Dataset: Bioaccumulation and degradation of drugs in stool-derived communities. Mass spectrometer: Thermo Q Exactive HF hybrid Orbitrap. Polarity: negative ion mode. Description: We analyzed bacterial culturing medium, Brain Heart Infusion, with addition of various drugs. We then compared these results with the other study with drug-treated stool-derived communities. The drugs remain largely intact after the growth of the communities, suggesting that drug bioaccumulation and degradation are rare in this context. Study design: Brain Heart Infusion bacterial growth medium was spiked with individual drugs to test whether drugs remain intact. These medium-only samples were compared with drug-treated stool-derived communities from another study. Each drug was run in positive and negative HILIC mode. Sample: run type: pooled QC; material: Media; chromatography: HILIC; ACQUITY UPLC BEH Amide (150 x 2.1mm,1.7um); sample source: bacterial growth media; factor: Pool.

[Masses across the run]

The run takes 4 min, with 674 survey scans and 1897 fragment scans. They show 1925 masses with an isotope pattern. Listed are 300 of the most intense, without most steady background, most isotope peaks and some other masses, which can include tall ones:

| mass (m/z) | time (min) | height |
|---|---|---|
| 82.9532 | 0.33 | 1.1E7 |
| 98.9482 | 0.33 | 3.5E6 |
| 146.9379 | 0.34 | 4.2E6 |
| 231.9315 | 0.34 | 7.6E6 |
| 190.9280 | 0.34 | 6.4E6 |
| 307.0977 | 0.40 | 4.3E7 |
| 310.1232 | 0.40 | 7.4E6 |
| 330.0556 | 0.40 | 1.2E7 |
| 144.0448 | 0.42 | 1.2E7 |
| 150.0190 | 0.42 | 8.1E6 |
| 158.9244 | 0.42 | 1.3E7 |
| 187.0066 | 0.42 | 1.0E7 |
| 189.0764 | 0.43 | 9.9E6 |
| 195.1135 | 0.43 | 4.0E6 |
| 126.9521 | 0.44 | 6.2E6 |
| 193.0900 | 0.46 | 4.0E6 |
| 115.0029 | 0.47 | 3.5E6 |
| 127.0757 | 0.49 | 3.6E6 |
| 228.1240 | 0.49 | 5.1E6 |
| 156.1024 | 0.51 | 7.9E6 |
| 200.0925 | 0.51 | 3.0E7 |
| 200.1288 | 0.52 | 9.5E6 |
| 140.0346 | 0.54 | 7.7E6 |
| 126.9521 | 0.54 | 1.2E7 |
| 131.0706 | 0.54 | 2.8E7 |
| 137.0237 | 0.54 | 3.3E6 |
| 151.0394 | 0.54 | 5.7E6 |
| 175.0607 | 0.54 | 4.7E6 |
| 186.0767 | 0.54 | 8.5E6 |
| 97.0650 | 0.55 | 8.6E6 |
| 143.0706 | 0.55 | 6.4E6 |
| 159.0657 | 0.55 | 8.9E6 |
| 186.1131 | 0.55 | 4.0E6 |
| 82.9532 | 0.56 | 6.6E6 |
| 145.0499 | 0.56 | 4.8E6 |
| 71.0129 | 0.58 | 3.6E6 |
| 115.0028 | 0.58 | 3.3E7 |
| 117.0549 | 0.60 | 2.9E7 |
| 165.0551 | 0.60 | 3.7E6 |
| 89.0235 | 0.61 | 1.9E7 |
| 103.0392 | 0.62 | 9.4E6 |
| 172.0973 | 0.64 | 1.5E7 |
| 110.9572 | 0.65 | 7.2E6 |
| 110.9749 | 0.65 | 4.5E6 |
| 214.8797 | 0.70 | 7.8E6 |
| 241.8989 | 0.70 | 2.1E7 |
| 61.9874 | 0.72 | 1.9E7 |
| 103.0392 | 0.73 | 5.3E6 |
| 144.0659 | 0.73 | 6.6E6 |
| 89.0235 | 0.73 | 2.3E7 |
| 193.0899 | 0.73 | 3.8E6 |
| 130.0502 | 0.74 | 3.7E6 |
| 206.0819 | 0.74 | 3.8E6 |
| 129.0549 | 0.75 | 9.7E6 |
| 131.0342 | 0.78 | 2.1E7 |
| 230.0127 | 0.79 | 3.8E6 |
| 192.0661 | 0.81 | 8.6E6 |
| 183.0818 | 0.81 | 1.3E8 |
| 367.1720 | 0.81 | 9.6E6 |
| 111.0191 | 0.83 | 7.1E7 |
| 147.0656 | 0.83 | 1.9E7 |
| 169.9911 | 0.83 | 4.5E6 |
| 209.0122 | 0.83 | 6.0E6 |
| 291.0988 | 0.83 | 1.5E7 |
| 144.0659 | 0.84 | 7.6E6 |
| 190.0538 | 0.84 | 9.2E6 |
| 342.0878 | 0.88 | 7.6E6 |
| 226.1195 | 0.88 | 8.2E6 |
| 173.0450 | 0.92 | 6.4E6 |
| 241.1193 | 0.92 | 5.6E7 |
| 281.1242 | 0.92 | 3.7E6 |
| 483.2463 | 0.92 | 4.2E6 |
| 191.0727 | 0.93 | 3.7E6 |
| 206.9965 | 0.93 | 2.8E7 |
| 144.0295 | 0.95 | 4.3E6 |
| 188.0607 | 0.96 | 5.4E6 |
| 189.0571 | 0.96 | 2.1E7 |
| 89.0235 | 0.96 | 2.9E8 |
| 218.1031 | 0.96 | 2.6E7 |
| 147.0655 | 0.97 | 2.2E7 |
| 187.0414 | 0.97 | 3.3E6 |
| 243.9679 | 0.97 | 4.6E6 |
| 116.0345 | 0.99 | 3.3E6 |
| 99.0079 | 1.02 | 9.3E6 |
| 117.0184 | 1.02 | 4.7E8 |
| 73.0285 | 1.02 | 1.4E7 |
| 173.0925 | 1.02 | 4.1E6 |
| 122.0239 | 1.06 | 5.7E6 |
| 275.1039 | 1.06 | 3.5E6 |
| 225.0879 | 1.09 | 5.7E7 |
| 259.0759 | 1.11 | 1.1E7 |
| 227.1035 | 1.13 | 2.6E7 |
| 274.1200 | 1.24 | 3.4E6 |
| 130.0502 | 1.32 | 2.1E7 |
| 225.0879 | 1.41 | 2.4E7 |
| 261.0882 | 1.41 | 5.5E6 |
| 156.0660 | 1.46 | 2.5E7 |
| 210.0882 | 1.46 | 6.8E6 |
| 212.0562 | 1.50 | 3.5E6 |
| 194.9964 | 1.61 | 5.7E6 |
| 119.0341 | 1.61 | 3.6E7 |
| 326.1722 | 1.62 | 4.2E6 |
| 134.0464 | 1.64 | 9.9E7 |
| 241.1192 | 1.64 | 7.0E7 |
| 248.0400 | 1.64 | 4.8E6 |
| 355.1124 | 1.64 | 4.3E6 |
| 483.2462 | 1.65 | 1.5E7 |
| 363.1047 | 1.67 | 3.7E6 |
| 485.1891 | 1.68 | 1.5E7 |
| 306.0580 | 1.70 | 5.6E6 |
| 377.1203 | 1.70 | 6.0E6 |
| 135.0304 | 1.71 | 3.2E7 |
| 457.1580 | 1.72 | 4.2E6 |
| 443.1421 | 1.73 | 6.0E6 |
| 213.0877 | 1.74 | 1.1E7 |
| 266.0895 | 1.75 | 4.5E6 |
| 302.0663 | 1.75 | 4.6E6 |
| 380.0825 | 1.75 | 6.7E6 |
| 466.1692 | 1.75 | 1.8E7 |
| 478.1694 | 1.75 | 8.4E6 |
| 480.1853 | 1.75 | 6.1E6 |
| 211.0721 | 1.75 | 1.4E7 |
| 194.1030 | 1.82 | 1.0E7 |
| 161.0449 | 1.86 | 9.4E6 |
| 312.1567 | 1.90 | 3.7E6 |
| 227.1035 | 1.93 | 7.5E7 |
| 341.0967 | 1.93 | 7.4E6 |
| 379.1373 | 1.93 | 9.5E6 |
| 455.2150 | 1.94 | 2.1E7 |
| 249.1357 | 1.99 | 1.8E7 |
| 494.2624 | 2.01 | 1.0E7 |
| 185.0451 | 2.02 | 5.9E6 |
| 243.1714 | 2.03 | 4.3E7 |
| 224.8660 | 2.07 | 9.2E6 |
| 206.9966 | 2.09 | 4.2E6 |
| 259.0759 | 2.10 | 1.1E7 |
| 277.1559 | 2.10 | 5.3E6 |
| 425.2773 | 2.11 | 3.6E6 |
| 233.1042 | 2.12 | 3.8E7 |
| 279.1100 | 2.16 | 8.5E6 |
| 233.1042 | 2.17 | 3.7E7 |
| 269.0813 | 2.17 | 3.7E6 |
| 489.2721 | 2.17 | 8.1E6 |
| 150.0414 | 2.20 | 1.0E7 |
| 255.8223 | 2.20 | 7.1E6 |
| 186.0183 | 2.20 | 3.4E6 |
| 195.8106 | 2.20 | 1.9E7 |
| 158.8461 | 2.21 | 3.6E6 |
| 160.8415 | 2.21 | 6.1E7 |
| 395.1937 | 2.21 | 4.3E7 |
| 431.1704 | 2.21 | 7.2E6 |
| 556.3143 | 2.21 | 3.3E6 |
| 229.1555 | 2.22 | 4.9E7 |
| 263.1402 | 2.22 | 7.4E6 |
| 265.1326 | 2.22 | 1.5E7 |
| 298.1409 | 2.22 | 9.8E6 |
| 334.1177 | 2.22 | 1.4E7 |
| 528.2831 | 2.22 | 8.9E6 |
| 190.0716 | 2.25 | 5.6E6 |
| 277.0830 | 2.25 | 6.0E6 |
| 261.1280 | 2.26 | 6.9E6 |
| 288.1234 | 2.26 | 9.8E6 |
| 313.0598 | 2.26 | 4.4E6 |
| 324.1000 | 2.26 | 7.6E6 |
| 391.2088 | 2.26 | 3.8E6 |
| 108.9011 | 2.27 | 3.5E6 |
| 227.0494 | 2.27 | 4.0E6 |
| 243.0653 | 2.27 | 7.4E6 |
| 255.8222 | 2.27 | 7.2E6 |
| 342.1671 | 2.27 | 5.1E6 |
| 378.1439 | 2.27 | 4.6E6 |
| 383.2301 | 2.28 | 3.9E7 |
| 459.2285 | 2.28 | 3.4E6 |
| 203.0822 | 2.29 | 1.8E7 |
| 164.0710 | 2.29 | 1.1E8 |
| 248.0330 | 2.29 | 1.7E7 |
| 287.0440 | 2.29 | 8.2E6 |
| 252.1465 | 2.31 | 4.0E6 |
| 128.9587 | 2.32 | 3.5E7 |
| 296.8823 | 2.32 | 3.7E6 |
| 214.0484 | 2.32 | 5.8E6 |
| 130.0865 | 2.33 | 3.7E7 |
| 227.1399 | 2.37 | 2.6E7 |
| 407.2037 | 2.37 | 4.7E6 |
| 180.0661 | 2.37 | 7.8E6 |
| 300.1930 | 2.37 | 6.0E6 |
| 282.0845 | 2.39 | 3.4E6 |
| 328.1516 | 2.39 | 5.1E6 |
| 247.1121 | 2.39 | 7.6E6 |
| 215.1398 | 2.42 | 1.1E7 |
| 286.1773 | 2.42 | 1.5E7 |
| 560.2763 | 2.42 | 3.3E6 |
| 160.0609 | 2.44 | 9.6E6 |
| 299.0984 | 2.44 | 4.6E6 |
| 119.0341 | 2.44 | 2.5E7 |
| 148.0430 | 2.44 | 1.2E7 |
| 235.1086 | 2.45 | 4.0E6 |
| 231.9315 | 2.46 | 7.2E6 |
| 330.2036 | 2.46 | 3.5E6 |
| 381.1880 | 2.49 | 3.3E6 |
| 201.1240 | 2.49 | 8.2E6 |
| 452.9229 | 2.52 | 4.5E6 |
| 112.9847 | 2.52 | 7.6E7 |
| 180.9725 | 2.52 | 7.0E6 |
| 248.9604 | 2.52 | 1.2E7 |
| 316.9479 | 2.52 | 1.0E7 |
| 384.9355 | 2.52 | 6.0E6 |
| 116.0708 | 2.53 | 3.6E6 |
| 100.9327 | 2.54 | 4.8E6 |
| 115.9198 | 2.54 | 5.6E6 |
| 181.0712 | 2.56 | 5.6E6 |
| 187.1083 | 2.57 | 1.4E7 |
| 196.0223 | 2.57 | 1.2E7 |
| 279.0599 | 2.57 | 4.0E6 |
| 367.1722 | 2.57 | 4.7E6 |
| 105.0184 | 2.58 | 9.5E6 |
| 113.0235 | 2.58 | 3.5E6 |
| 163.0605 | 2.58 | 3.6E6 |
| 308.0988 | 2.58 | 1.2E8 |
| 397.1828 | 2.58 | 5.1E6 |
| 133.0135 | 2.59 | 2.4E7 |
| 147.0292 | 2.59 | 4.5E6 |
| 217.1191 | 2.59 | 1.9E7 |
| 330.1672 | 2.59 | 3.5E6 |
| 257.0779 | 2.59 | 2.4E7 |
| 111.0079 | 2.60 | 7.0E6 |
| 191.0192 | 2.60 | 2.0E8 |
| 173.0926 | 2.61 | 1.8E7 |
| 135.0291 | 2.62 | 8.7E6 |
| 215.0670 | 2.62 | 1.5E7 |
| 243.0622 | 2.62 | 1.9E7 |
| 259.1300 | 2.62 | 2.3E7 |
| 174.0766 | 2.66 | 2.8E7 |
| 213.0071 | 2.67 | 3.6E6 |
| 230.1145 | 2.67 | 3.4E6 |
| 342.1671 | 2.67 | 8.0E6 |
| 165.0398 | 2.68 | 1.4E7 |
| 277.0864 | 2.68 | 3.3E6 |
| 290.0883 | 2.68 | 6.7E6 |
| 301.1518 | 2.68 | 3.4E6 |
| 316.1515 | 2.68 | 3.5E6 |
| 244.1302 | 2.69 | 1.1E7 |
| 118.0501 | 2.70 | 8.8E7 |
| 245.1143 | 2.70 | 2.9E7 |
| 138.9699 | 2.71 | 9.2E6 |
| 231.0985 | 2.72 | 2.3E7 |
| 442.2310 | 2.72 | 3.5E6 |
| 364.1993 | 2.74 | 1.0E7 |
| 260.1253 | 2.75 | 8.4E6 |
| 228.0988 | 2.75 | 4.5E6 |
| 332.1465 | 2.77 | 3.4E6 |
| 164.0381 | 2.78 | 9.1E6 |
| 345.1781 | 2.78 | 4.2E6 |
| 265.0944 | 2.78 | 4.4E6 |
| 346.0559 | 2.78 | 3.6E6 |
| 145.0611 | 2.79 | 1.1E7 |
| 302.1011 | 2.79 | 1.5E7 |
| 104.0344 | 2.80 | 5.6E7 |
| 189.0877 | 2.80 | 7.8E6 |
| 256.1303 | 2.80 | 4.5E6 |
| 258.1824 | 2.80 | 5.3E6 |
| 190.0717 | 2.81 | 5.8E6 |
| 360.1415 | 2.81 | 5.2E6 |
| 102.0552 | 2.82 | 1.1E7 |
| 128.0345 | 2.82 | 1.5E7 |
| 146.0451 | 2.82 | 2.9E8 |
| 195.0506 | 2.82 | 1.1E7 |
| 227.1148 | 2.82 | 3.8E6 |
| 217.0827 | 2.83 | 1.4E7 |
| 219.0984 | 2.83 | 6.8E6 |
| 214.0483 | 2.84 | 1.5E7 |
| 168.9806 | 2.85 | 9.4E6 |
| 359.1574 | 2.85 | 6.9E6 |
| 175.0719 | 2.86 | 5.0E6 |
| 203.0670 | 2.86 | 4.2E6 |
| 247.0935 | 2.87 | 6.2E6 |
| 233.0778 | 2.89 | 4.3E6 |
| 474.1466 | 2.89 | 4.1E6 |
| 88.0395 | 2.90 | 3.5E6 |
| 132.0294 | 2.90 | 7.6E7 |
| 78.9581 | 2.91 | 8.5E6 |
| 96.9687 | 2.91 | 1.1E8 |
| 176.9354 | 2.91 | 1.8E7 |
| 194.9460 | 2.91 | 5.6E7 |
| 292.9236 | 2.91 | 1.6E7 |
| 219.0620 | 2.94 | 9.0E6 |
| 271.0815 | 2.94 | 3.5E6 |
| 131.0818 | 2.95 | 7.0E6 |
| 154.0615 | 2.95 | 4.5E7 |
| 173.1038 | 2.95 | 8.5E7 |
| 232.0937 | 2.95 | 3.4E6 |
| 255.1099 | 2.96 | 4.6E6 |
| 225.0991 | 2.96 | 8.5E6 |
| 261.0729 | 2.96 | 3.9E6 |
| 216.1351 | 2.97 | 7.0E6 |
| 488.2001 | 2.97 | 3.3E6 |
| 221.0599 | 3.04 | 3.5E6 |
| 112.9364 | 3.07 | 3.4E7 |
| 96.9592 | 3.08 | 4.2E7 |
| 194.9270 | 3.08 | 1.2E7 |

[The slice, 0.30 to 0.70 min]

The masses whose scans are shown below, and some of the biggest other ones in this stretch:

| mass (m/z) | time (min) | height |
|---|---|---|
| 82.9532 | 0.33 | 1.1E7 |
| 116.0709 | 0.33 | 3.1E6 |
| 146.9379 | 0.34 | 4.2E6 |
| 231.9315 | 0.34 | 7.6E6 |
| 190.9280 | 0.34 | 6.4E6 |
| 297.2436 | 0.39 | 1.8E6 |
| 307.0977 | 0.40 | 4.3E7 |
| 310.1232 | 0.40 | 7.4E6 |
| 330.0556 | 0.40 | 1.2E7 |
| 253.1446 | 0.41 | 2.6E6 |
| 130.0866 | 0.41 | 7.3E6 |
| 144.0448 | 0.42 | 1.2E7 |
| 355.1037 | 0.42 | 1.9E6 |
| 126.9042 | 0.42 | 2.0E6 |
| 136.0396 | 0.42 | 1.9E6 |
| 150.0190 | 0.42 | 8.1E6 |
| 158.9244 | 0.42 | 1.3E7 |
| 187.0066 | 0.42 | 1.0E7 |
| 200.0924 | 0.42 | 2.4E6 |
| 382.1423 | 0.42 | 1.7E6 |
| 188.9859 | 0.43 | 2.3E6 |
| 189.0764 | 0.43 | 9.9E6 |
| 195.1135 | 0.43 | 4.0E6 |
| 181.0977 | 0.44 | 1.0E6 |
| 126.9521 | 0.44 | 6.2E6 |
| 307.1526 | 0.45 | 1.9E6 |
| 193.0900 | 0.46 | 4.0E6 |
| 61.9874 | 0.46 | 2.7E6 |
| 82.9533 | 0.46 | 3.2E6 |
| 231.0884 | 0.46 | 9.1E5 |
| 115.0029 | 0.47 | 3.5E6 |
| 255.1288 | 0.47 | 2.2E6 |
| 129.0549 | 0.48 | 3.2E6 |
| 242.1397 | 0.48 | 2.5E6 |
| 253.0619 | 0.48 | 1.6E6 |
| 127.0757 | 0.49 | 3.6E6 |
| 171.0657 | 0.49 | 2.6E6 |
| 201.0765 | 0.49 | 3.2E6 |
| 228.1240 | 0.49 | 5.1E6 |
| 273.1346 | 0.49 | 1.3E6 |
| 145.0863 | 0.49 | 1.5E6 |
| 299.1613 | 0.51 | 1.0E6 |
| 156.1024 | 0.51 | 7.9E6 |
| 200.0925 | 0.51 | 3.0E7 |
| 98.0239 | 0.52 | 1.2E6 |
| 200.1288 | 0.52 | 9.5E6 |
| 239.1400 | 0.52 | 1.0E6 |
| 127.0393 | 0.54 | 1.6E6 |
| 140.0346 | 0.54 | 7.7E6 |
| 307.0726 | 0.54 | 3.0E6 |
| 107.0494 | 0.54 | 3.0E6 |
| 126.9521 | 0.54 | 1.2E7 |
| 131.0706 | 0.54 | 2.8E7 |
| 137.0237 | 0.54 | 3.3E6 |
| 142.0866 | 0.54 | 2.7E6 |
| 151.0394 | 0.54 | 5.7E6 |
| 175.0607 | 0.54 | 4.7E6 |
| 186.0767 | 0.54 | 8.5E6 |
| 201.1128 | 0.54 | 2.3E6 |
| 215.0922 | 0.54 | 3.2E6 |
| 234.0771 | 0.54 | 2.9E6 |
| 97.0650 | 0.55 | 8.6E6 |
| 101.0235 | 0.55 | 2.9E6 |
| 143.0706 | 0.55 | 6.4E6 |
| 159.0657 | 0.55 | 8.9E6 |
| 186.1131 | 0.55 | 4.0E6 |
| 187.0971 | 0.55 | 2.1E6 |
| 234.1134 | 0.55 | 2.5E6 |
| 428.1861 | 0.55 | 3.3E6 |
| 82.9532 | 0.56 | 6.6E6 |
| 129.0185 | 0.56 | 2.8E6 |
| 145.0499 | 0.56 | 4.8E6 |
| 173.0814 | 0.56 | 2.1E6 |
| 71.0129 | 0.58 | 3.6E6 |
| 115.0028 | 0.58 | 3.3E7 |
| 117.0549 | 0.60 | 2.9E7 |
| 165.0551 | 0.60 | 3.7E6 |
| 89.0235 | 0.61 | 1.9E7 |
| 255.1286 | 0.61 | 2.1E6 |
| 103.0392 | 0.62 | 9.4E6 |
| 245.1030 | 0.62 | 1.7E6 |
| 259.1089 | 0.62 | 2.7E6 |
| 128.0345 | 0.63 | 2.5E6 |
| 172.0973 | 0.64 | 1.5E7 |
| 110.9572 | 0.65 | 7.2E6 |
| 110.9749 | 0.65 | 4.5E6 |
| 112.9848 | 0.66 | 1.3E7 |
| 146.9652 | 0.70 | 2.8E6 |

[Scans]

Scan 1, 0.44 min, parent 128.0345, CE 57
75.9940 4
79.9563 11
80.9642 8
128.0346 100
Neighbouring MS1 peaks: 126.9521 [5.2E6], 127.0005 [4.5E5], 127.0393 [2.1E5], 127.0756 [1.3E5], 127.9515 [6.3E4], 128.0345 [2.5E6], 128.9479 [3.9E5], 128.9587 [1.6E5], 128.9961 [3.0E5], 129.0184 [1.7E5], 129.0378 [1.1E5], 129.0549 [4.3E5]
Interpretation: Best ion formula, uncertain: C5H6NO3-.

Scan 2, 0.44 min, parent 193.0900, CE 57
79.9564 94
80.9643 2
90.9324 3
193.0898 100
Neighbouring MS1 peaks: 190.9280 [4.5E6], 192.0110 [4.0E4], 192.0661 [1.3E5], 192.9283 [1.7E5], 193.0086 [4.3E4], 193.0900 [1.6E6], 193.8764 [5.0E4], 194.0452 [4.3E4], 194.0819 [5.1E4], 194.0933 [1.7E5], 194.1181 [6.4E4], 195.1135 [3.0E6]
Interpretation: [M-H]- of C8H18O3S; best candidate, uncertain: octane-1-sulfonic acid, CCCCCCCCS(=O)(=O)O.
Possible structures for C8H18O3S [M-H]- (probability):
  octane-1-sulfonic acid, CCCCCCCCS(=O)(=O)O, p=0.66
  something else, p=0.34

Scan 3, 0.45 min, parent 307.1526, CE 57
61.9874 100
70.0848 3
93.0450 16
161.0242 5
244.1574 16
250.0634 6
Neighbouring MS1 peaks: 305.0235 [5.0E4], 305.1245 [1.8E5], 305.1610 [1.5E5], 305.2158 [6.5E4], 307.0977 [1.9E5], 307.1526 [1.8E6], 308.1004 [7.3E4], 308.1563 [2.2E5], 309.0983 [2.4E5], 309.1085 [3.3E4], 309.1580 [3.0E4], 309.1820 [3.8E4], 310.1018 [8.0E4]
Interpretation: Unassigned.

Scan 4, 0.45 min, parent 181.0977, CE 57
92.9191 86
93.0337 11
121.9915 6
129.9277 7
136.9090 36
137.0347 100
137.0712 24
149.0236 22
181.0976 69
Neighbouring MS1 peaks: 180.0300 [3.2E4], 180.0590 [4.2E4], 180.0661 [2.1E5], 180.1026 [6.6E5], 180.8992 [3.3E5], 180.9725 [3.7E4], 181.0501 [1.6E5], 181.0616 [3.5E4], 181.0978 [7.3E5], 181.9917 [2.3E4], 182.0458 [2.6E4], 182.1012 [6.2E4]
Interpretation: Likely formula C9H14N2O2 ([M-H]-, ion C9H13N2O2-).

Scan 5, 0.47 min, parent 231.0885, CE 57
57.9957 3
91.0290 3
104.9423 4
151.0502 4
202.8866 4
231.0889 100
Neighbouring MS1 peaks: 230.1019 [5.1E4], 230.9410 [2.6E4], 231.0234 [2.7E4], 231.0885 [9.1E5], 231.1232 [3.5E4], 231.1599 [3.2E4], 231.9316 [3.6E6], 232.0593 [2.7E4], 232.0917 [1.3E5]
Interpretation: Best ion formula, uncertain: C11H11N4O2-. A better scan would help confirm this.

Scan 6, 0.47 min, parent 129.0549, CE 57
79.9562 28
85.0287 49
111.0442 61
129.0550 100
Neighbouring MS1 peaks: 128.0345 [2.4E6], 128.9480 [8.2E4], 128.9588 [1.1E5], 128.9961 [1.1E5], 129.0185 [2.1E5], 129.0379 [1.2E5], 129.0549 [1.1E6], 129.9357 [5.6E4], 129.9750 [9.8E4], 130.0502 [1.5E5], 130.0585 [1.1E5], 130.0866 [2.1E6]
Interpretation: Likely formula C6H10O3 ([M-H]-, ion C6H9O3-).
Possible structures for C6H10O3 [M-H]- (probability):
  3-hydroxy-3-methyl-4-oxopentanal, CC(=O)C(C)(O)CC=O, p=0.07
  2-[(1S)-1-hydroxyethyl]butanedial, CC(O)C(C=O)CC=O, p=0.04
  2-[(1R)-1-hydroxyethyl]but-2-enoic acid, CC=C(C(=O)O)C(C)O (in silico), p=0.03
  5-hydroxy-4-oxohexanal, CC(O)C(=O)CCC=O, p=0.03
  something else, p=0.83
Annotated peaks:
  129.0550 precursor
  111.0442 C6H7O2- (loss of H2O)
  85.0287 C4H5O2- (loss of C2H4O)

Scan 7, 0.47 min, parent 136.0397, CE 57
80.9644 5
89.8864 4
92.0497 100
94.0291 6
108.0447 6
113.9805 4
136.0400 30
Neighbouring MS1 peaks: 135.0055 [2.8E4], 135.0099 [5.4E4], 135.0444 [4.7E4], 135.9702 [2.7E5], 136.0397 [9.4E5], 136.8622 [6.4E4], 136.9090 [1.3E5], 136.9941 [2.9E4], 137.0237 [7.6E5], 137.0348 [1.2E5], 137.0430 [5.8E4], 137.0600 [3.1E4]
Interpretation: Likely formula C7H7NO2 ([M-H]-, ion C7H6NO2-).
Possible structures for C7H7NO2 [M-H]- (probability):
  3-Pyridylacetic acid, O=C(O)Cc1cccnc1, p=0.37
  2-Pyridylacetic acid, O=C(O)Cc1ccccn1, p=0.08
  something else, p=0.55
Annotated peaks:
  136.0400 precursor
  108.0447 C6H6NO- (loss of CO)
  94.0291 C5H4NO- (loss of C2H2O)
  92.0497 C6H6N- (loss of CO2)

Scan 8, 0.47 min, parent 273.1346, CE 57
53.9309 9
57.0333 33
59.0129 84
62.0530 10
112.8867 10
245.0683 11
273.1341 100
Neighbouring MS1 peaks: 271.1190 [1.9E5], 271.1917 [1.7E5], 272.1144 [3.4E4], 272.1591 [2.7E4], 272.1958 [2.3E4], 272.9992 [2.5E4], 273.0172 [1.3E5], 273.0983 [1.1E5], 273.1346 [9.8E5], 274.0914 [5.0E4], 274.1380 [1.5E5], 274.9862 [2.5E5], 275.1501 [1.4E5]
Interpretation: Best ion formula, uncertain: C13H21O6-.
Annotated peaks:
  273.1341 precursor
  59.0129 C2H3O2-
  57.0333 C3H5O-

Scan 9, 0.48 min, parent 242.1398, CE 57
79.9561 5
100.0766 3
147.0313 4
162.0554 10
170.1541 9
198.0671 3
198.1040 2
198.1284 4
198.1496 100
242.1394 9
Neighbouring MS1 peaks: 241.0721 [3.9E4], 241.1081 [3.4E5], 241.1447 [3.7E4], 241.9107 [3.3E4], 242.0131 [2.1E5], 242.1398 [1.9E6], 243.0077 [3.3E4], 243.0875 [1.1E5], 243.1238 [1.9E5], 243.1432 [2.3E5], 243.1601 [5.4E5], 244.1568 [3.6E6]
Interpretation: Best ion formula, uncertain: C12H20NO4-.
Annotated peaks:
  242.1394 precursor
  198.1496 C11H20NO2- (loss of CO2)
  170.1541 C10H20NO- (loss of C2O3)
  162.0554 C9H8NO2-

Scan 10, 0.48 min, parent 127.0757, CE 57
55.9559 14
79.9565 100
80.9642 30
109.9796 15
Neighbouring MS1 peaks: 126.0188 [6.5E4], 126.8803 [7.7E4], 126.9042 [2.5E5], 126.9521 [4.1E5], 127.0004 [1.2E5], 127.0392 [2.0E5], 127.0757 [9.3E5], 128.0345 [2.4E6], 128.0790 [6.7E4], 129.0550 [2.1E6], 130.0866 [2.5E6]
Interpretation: Best ion formula, uncertain: C7H11O2-. The spectrum may be mixed.

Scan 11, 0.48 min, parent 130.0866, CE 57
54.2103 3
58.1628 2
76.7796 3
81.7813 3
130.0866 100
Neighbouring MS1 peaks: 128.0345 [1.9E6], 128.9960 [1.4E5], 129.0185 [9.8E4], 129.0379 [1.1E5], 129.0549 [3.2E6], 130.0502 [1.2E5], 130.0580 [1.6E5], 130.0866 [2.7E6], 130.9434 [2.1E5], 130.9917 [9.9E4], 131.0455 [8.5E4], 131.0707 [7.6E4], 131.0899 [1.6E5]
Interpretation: Best ion formula, uncertain: C6H12NO2-. A better scan would help confirm this.

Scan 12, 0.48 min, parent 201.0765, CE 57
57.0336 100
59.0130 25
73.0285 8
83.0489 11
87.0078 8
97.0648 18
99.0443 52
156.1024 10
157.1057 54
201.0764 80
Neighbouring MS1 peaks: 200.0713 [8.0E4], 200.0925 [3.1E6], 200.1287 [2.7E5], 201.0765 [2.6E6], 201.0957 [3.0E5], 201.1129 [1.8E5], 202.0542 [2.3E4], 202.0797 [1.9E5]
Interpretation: Best ion formula, uncertain: C9H13O5-.
Annotated peaks:
  201.0764 precursor
  99.0443 C5H7O2-
  97.0648 C6H9O-
  87.0078 C3H3O3-
  83.0489 C5H7O-
  73.0285 C3H5O2-
  59.0130 C2H3O2-
  57.0336 C3H5O-

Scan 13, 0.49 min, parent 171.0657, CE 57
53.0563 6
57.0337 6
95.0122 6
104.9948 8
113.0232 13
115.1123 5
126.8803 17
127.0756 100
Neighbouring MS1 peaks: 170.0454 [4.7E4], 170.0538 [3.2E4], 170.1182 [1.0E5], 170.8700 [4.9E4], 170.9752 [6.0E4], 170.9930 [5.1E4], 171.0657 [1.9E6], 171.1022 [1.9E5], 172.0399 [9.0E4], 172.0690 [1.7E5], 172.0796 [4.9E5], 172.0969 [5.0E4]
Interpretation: Best ion formula, uncertain: C8H11O4-.
Annotated peaks:
  127.0756 C7H11O2- (loss of CO2)
  113.0232 C5H5O3- (loss of C3H6O)
  95.0122 C5H3O2- (loss of C3H8O2)
  57.0337 C3H5O-

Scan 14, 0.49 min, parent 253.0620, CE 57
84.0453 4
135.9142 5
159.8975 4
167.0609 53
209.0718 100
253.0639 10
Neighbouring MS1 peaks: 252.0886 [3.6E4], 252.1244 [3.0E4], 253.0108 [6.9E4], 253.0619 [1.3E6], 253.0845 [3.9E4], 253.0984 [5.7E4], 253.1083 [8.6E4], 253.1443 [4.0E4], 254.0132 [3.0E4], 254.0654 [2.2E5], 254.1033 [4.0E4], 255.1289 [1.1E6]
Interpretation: [M-H]- of C14H10N2O3; best candidate, uncertain: 9H-Pyrido(3,4-b)indole-3-carboxylic acid, 1-acetyl-, CC(=O)c1nc(C(=O)O)cc2c1[nH]c1ccccc12. A better scan would help confirm this.
Possible structures for C14H10N2O3 [M-H]- (probability):
  9H-Pyrido(3,4-b)indole-3-carboxylic acid, 1-acetyl-, CC(=O)c1nc(C(=O)O)cc2c1[nH]c1ccccc12, p=0.59
  1-acetylpyrido[3,4-b]indole-1-carboxylic acid, CC(=O)C1(C(=O)O)N=CC=C2C1=Nc1ccccc12, p=0.05
  6-acetyl-9H-pyrido[3,4-b]indole-3-carboxylic acid, CC(=O)c1ccc2[nH]c3cnc(C(=O)O)cc3c2c1, p=0.03
  something else, p=0.33
Annotated peaks:
  209.0718 C13H9N2O- (loss of CO2)
  167.0609 C11H7N2- (loss of C3H2O3)

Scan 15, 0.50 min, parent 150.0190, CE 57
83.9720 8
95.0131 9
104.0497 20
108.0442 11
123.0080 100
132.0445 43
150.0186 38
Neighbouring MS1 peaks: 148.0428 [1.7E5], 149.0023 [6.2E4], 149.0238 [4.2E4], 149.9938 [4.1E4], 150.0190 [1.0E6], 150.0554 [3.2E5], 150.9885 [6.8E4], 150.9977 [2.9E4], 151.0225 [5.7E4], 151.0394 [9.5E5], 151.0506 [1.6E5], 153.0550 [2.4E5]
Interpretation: Ion formula C7H4NO3-; adduct and structure open. A better scan would help confirm this.
Possible structures for C7H5NO3 [M-H]- (probability):
  (2,6-dihydroxyphenyl) cyanate, N#COc1c(O)cccc1O, p=0.22
  1,2-benzoxazole-6,7-diol, Oc1ccc2cnoc2c1O, p=0.06
  1,2-benzoxazole-4,7-diol, Oc1ccc(O)c2oncc12, p=0.05
  something else, p=0.67
Annotated peaks:
  150.0186 precursor
  95.0131 C5H3O2- (loss of C2HNO)

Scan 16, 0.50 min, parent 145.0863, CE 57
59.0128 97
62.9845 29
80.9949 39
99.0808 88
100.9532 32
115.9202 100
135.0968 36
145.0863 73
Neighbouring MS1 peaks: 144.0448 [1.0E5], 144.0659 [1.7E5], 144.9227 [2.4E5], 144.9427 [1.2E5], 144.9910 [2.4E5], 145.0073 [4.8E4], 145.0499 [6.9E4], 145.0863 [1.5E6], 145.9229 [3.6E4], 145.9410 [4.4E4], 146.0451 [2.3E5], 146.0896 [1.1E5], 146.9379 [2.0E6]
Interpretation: Best ion formula, uncertain: C7H13O3-.

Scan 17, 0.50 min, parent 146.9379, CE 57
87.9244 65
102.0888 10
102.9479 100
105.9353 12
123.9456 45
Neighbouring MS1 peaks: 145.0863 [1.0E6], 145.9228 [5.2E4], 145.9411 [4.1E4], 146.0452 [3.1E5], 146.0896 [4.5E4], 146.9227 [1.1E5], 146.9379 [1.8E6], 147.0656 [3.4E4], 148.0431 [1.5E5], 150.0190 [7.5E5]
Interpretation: Reads as iron adduct ion (FeC2H3O4-).

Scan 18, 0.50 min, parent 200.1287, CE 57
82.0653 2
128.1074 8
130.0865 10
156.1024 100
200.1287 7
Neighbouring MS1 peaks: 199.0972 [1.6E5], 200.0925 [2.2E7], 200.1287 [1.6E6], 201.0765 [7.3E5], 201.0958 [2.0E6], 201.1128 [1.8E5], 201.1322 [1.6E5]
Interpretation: Likely formula C10H19NO3 ([M-H]-, ion C10H18NO3-). Class: Carboxylic acids and derivatives. The spectrum may be mixed.
Annotated peaks:
  200.1287 precursor
  156.1024 C8H14NO2- (loss of C2H4O)
  130.0865 C6H12NO2- (loss of C4H6O)
  128.1074 C7H14NO- (loss of C3H4O2)

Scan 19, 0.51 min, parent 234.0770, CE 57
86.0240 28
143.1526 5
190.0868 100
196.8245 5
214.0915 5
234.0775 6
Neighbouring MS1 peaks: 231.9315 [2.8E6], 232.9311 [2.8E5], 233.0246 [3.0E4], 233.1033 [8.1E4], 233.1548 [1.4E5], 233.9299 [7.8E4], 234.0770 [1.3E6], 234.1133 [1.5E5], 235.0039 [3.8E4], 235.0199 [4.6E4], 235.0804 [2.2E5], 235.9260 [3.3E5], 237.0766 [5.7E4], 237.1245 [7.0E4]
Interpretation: Likely formula C12H13NO4 ([M-H]-, ion C12H12NO4-).
Possible structures for C12H13NO4 [M-H]- (probability):
  CC1(C)CC(=O)c2cc(C(=O)O)c(=O)[nH]c2C1, p=0.05
  4-(morpholine-4-carbonyl)benzoic acid, O=C(O)c1ccc(C(=O)N2CCOCC2)cc1, p=0.04
  CN1CCCC(=O)Oc2ccc(C(=O)O)cc21 (in silico), p=0.03
  something else, p=0.88
Annotated peaks:
  234.0775 precursor
  190.0868 C11H12NO2- (loss of CO2)
  86.0240 C3H4NO2-

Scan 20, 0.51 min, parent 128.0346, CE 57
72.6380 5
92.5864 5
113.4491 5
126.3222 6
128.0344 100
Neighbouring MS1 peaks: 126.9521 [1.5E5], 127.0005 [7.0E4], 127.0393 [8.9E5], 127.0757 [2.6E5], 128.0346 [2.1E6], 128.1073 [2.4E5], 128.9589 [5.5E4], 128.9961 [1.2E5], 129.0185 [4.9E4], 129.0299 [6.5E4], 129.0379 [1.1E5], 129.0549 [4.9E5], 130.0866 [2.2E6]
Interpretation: Best ion formula, uncertain: C5H6NO3-. A better scan would help confirm this.

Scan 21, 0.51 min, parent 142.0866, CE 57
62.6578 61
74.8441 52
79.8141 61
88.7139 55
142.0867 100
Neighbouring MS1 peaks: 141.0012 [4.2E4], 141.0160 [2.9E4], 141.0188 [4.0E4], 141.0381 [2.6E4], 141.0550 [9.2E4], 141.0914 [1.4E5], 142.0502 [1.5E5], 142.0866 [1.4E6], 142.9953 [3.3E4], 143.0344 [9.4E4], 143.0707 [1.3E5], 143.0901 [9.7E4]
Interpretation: Ion formula C7H12NO2-; adduct and structure open. May be an in-source fragment. Much of the strong signal is not assigned to this ion.

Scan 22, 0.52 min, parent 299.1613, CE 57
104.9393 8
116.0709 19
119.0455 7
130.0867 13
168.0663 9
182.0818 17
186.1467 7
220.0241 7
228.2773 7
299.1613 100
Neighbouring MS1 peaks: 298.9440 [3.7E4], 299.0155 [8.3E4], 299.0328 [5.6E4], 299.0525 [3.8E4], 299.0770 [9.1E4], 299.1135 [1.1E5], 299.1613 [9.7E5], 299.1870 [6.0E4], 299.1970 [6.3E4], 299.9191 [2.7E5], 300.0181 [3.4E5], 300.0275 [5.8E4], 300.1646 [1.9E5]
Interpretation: Likely formula C14H24N2O5 ([M-H]-, ion C14H23N2O5-). Class: Carboxylic acids and derivatives. A better scan would help confirm this.
Annotated peaks:
  299.1613 precursor
  182.0818 C9H12NO3-
  168.0663 C8H10NO3-
  130.0867 C6H12NO2-
  119.0455 C3H7N2O3-
  116.0709 C5H10NO2-

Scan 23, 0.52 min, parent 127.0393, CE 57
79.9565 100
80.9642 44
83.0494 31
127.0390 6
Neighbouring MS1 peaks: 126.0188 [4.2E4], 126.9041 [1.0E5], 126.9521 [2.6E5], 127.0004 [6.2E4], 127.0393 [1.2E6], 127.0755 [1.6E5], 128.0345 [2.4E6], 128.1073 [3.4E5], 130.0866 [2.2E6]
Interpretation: Likely inorganic or metal-containing ion.

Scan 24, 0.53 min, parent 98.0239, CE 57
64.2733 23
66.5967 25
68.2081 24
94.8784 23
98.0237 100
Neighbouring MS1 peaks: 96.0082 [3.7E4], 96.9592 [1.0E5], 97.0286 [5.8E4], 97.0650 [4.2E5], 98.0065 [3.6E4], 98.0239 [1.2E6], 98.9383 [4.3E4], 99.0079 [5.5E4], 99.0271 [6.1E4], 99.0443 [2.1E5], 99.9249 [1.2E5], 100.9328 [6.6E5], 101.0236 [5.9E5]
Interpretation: Best ion formula, uncertain: C4H4NO2-. This ion alone may not settle the call.

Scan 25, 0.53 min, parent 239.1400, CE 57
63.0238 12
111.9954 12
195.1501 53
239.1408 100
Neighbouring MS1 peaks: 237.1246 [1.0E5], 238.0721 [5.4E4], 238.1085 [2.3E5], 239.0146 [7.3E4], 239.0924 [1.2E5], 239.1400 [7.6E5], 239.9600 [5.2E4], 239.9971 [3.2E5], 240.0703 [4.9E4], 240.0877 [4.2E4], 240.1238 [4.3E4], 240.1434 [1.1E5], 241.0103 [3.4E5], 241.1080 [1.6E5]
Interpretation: Best ion formula, uncertain: C12H19N2O3-. A better scan would help confirm this.
Annotated peaks:
  239.1408 precursor
  195.1501 C11H19N2O- (loss of CO2)
  63.0238 C5H3-

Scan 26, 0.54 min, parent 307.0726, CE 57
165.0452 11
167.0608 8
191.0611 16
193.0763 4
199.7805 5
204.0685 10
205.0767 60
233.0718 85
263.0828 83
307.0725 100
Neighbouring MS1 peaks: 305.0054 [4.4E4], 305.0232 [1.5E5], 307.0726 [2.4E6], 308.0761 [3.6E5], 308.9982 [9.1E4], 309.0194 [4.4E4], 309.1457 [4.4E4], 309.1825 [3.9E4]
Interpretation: Likely Flazin, O=C(O)c1cc2c([nH]c3ccccc32)c(-c2ccc(CO)o2)n1 (C17H12N2O4, [M-H]-).
Possible structures for C17H12N2O4 [M-H]- (probability):
  Flazin, O=C(O)c1cc2c([nH]c3ccccc32)c(-c2ccc(CO)o2)n1, p=0.75
  something else, p=0.25
Annotated peaks:
  307.0725 precursor
  263.0828 C16H11N2O2- (loss of CO2)
  233.0718 C15H9N2O- (loss of C2H2O3)
  205.0767 C14H9N2-
  193.0763 C13H9N2-
  191.0611 C13H7N2-
  167.0608 C11H7N2-

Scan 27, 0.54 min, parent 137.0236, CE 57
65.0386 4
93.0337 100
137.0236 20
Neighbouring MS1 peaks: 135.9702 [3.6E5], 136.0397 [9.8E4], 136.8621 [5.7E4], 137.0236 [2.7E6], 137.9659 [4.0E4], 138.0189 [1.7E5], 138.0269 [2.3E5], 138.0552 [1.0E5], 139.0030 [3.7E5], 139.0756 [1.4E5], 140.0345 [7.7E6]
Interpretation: [M-H]- of C7H6O3; best candidate, uncertain: Salicylic acid, O=C(O)c1ccccc1O.
Possible structures for C7H6O3 [M-H]- (probability):
  Salicylic acid, O=C(O)c1ccccc1O, p=0.54
  4-Hydroxybenzoic acid, O=C(O)c1ccc(O)cc1, p=0.13
  5-oxocyclohexa-1,3-diene-1-carboxylic acid, O=C1C=CC=C(C(=O)O)C1, p=0.04
  something else, p=0.29
Annotated peaks:
  137.0236 precursor
  93.0337 C6H5O- (loss of CO2)

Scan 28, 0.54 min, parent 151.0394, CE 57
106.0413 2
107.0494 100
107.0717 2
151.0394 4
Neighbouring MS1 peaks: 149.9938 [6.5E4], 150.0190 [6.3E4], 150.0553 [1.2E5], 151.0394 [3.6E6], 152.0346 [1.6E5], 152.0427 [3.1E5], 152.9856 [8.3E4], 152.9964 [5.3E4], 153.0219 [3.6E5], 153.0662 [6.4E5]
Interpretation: Likely formula C8H8O3 ([M-H]-, ion C8H7O3-). Class: Benzene and substituted derivatives.
Possible structures for C8H8O3 [M-H]- (probability):
  2-Hydroxyphenylacetic acid, O=C(O)Cc1ccccc1O, p=0.28
  4-hydroxy-3-methylbenzoic acid, Cc1cc(C(=O)O)ccc1O, p=0.08
  3-Methylsalicylic acid, Cc1cccc(C(=O)O)c1O, p=0.07
  6-Methylsalicylic acid, Cc1cccc(O)c1C(=O)O, p=0.06
  5-Methylsalicylic acid, Cc1ccc(O)c(C(=O)O)c1, p=0.04
  something else, p=0.47
Annotated peaks:
  151.0394 precursor
  107.0494 C7H7O- (loss of CO2)

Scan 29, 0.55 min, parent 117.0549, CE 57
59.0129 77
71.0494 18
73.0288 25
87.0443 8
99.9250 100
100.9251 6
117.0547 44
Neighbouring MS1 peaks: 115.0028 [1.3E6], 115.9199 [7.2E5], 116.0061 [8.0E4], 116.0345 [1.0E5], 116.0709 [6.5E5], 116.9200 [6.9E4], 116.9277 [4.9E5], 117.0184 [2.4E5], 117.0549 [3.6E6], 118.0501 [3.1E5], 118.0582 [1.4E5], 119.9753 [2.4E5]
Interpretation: Ion formula C5H9O3-; adduct and structure open.
Annotated peaks:
  117.0547 precursor
  87.0443 C4H7O2- (loss of CH2O)
  73.0288 C3H5O2- (loss of C2H4O)
  71.0494 C4H7O- (loss of CH2O2)
  59.0129 C2H3O2- (loss of C3H6O)

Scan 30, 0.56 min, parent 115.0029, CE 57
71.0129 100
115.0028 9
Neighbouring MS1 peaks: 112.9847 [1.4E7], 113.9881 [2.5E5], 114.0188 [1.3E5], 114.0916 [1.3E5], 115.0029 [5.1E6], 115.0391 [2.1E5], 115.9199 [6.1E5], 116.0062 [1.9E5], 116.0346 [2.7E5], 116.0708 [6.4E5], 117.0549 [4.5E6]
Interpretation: Ion formula C4H3O4-; adduct and structure open. A better scan would help confirm this.
Annotated peaks:
  115.0028 precursor
  71.0129 C3H3O2- (loss of CO2)

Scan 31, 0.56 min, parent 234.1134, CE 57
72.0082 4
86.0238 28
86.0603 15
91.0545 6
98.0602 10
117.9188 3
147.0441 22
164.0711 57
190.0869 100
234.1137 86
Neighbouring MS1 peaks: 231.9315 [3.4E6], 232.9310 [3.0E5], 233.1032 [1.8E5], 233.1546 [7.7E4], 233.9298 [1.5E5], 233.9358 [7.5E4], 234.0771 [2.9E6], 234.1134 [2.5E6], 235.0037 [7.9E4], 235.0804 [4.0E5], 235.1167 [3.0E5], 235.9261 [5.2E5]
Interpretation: Likely Phe-C4:0, CCCC(=O)NC(Cc1ccccc1)C(=O)O (C13H17NO3, [M-H]-). Class: Carboxylic acids and derivatives. The spectrum may be mixed.
Possible structures for C13H17NO3 [M-H]- (probability):
  Phe-C4:0, CCCC(=O)NC(Cc1ccccc1)C(=O)O, p=0.78
  2-(2-methylpropanoylamino)-3-phenylpropanoic acid, CC(C)C(=O)NC(Cc1ccccc1)C(=O)O, p=0.10
  something else, p=0.12
Annotated peaks:
  234.1137 precursor
  190.0869 C11H12NO2- (loss of C2H4O)
  164.0711 C9H10NO2- (loss of C4H6O)
  147.0441 C9H7O2- (loss of C4H9NO)
  98.0602 C5H8NO-
  91.0545 C7H7-
  86.0603 C4H8NO-
  86.0238 C3H4NO2-

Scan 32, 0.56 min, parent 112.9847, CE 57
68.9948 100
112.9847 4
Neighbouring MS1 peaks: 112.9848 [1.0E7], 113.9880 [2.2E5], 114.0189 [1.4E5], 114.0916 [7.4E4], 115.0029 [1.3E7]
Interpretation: Likely Trifluoroacetic acid, O=C(O)C(F)(F)F (C2HF3O2, [M-H]-). Class: Carboxylic acids and derivatives. A better scan would help confirm this.
Possible structures for C2HF3O2 [M-H]- (probability):
  Trifluoroacetic acid, O=C(O)C(F)(F)F, p=0.78
  something else, p=0.22
Annotated peaks:
  112.9847 precursor
  68.9948 CF3- (loss of CO2)

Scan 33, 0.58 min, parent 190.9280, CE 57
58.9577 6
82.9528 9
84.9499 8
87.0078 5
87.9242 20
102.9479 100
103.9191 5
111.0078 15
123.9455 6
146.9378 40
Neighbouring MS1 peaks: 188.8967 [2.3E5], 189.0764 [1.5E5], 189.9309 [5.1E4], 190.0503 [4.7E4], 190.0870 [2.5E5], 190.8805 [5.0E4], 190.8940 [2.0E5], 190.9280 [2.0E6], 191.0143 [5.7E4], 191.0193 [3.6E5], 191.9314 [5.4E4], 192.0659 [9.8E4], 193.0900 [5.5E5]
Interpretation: Likely inorganic or metal-containing ion.

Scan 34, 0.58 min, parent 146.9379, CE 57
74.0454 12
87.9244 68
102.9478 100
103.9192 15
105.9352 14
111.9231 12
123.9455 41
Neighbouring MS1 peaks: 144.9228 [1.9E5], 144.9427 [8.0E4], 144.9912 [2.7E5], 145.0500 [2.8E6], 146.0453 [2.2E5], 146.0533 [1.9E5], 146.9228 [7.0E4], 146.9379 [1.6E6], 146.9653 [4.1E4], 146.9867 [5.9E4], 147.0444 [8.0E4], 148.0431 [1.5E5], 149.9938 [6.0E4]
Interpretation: Reads as iron adduct ion (FeC2H3O4-).

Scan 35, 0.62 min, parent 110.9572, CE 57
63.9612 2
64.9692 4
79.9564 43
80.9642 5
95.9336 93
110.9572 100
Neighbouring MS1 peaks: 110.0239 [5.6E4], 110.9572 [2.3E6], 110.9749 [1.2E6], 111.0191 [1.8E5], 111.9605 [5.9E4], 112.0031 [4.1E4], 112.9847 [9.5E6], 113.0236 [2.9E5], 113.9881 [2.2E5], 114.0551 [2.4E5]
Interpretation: [M-H]- of CH4O2S2; best candidate, uncertain: (sulfanylsulfonyl)methane, CS(=O)(=O)S. Class: Sulfonyls.
Possible structures for CH4O2S2 [M-H]- (probability):
  (sulfanylsulfonyl)methane, CS(=O)(=O)S, p=0.53
  sulfinosulfanylmethane, CSS(=O)O, p=0.14
  something else, p=0.33

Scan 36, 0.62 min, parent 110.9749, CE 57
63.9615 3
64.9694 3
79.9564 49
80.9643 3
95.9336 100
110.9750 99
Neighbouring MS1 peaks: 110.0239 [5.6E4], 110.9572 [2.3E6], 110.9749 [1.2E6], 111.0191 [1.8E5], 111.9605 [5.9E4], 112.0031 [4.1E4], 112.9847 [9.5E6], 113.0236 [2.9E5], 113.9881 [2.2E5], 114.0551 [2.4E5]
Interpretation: Likely inorganic or metal-containing ion. The spectrum may be mixed.

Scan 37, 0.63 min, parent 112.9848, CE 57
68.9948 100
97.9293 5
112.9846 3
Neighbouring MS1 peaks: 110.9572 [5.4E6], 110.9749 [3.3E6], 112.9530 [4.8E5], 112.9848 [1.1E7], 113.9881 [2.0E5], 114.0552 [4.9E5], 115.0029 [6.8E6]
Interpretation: Likely Trifluoroacetic acid, O=C(O)C(F)(F)F (C2HF3O2, [M-H]-). Class: Carboxylic acids and derivatives.
Possible structures for C2HF3O2 [M-H]- (probability):
  Trifluoroacetic acid, O=C(O)C(F)(F)F, p=0.82
  something else, p=0.18
Annotated peaks:
  112.9846 precursor
  68.9948 CF3- (loss of CO2)

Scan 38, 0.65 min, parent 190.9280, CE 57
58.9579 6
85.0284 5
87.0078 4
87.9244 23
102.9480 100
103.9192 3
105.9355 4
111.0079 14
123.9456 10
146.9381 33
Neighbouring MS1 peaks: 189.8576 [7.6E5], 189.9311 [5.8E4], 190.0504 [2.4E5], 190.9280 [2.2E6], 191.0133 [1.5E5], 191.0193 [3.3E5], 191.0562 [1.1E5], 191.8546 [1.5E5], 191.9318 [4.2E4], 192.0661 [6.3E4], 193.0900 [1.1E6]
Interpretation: Likely inorganic or metal-containing ion.

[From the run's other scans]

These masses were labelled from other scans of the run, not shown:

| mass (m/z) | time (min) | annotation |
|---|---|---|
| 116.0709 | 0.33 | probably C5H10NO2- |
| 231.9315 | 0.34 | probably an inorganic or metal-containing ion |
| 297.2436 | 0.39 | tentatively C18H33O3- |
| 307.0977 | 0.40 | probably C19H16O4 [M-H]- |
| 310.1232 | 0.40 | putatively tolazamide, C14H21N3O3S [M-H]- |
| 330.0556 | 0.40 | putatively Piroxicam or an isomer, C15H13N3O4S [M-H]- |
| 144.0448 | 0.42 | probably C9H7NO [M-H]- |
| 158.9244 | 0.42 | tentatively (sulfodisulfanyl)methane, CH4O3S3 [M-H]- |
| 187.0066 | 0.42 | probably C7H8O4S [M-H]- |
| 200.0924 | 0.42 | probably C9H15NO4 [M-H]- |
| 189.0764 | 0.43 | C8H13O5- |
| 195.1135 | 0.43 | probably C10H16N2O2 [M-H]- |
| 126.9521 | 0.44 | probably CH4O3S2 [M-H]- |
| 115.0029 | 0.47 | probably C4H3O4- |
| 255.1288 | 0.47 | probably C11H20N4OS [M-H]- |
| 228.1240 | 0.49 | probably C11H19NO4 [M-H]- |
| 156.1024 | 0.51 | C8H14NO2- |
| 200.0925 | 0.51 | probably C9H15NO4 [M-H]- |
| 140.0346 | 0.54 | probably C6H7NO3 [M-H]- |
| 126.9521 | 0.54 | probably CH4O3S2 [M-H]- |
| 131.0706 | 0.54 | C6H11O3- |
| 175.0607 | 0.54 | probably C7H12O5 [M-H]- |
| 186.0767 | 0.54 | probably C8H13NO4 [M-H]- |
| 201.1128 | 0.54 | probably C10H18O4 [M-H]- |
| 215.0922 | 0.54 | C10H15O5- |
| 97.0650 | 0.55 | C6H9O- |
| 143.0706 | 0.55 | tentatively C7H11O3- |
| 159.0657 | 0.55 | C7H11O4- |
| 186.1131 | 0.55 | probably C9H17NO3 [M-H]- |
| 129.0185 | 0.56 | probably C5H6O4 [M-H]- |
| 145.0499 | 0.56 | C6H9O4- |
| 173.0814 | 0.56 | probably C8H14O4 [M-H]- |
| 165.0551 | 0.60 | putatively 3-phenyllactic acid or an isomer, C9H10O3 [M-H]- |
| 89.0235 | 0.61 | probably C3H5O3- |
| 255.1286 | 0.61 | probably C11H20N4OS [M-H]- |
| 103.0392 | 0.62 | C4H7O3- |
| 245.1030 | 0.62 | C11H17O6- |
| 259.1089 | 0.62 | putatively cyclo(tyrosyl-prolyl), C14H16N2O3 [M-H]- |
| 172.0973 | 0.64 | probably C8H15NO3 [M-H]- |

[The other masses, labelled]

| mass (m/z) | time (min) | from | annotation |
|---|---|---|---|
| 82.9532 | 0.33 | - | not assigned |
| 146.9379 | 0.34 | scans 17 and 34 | probably an iron adduct ion |
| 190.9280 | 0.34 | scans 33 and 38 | probably an inorganic or metal-containing ion |
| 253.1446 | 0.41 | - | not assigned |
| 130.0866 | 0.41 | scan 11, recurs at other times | tentatively C6H12NO2- (perhaps background, or a peak's tail) |
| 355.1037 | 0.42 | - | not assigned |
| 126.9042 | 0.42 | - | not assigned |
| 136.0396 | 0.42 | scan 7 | probably C7H7NO2 [M-H]- |
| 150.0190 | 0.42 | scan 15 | probably C7H4NO3- |
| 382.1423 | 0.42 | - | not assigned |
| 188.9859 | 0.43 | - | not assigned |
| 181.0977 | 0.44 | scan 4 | probably C9H14N2O2 [M-H]- |
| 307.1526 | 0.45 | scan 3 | not assigned |
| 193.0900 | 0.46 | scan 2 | tentatively octane-1-sulfonic acid, C8H18O3S [M-H]-, usually a lab contaminant |
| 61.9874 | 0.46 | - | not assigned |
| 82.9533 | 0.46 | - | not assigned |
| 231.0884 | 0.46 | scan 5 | tentatively C11H11N4O2- |
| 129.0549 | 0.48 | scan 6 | probably C6H10O3 [M-H]- |
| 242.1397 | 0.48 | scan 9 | tentatively C12H20NO4- |
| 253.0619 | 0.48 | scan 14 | tentatively 9H-Pyrido(3,4-b)indole-3-carboxylic acid, 1-acetyl-, C14H10N2O3 [M-H]- |
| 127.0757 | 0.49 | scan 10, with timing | C7H11O2-, probably an in-source fragment of the molecule that gives 171.0657 (tentatively C8H11O4-) |
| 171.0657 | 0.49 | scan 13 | tentatively C8H11O4- |
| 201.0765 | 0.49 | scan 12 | tentatively C9H13O5- |
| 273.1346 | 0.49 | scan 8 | tentatively C13H21O6- |
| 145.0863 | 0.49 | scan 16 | tentatively C7H13O3- |
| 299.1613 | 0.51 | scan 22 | probably C14H24N2O5 [M-H]- |
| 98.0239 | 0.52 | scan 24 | tentatively C4H4NO2- |
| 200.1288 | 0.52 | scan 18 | probably C10H19NO3 [M-H]- (the spectrum may be mixed) |
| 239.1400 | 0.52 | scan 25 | tentatively C12H19N2O3- |
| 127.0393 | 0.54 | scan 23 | probably an inorganic or metal-containing ion |
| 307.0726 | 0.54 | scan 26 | likely Flazin, C17H12N2O4 [M-H]- |
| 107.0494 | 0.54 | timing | probably an in-source fragment of the molecule that gives 151.0394 (C8H8O3) |
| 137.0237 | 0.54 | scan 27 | tentatively Salicylic acid, C7H6O3 [M-H]- |
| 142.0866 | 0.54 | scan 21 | probably C7H12NO2- (the spectrum may be mixed) |
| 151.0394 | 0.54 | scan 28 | probably C8H8O3 [M-H]- |
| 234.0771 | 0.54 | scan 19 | probably C12H13NO4 [M-H]- |
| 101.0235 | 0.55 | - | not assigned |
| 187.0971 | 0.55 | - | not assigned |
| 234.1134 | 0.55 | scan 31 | likely Phe-C4:0, C13H17NO3 [M-H]- (the spectrum may be mixed) |
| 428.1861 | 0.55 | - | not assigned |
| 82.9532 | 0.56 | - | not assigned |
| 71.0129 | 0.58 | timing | probably an in-source fragment of the molecule that gives 115.0028 (C4H3O4-) |
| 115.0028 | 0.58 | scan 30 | probably C4H3O4- |
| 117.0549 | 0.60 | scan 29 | C5H9O3- |
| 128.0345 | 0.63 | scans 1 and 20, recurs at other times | tentatively C5H6NO3- (perhaps background, or a peak's tail) |
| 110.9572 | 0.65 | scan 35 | tentatively (sulfanylsulfonyl)methane, CH4O2S2 [M-H]- |
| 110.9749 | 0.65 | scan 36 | probably an inorganic or metal-containing ion |
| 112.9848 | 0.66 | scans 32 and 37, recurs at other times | likely Trifluoroacetic acid, C2HF3O2 [M-H]-, usually a lab contaminant (perhaps background, or a peak's tail) |
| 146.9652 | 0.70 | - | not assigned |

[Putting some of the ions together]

- At 0.54 min, 2 masses probably come from one molecule, C8H8O3: 151.0394 [M-H]- and 107.0494 fragment.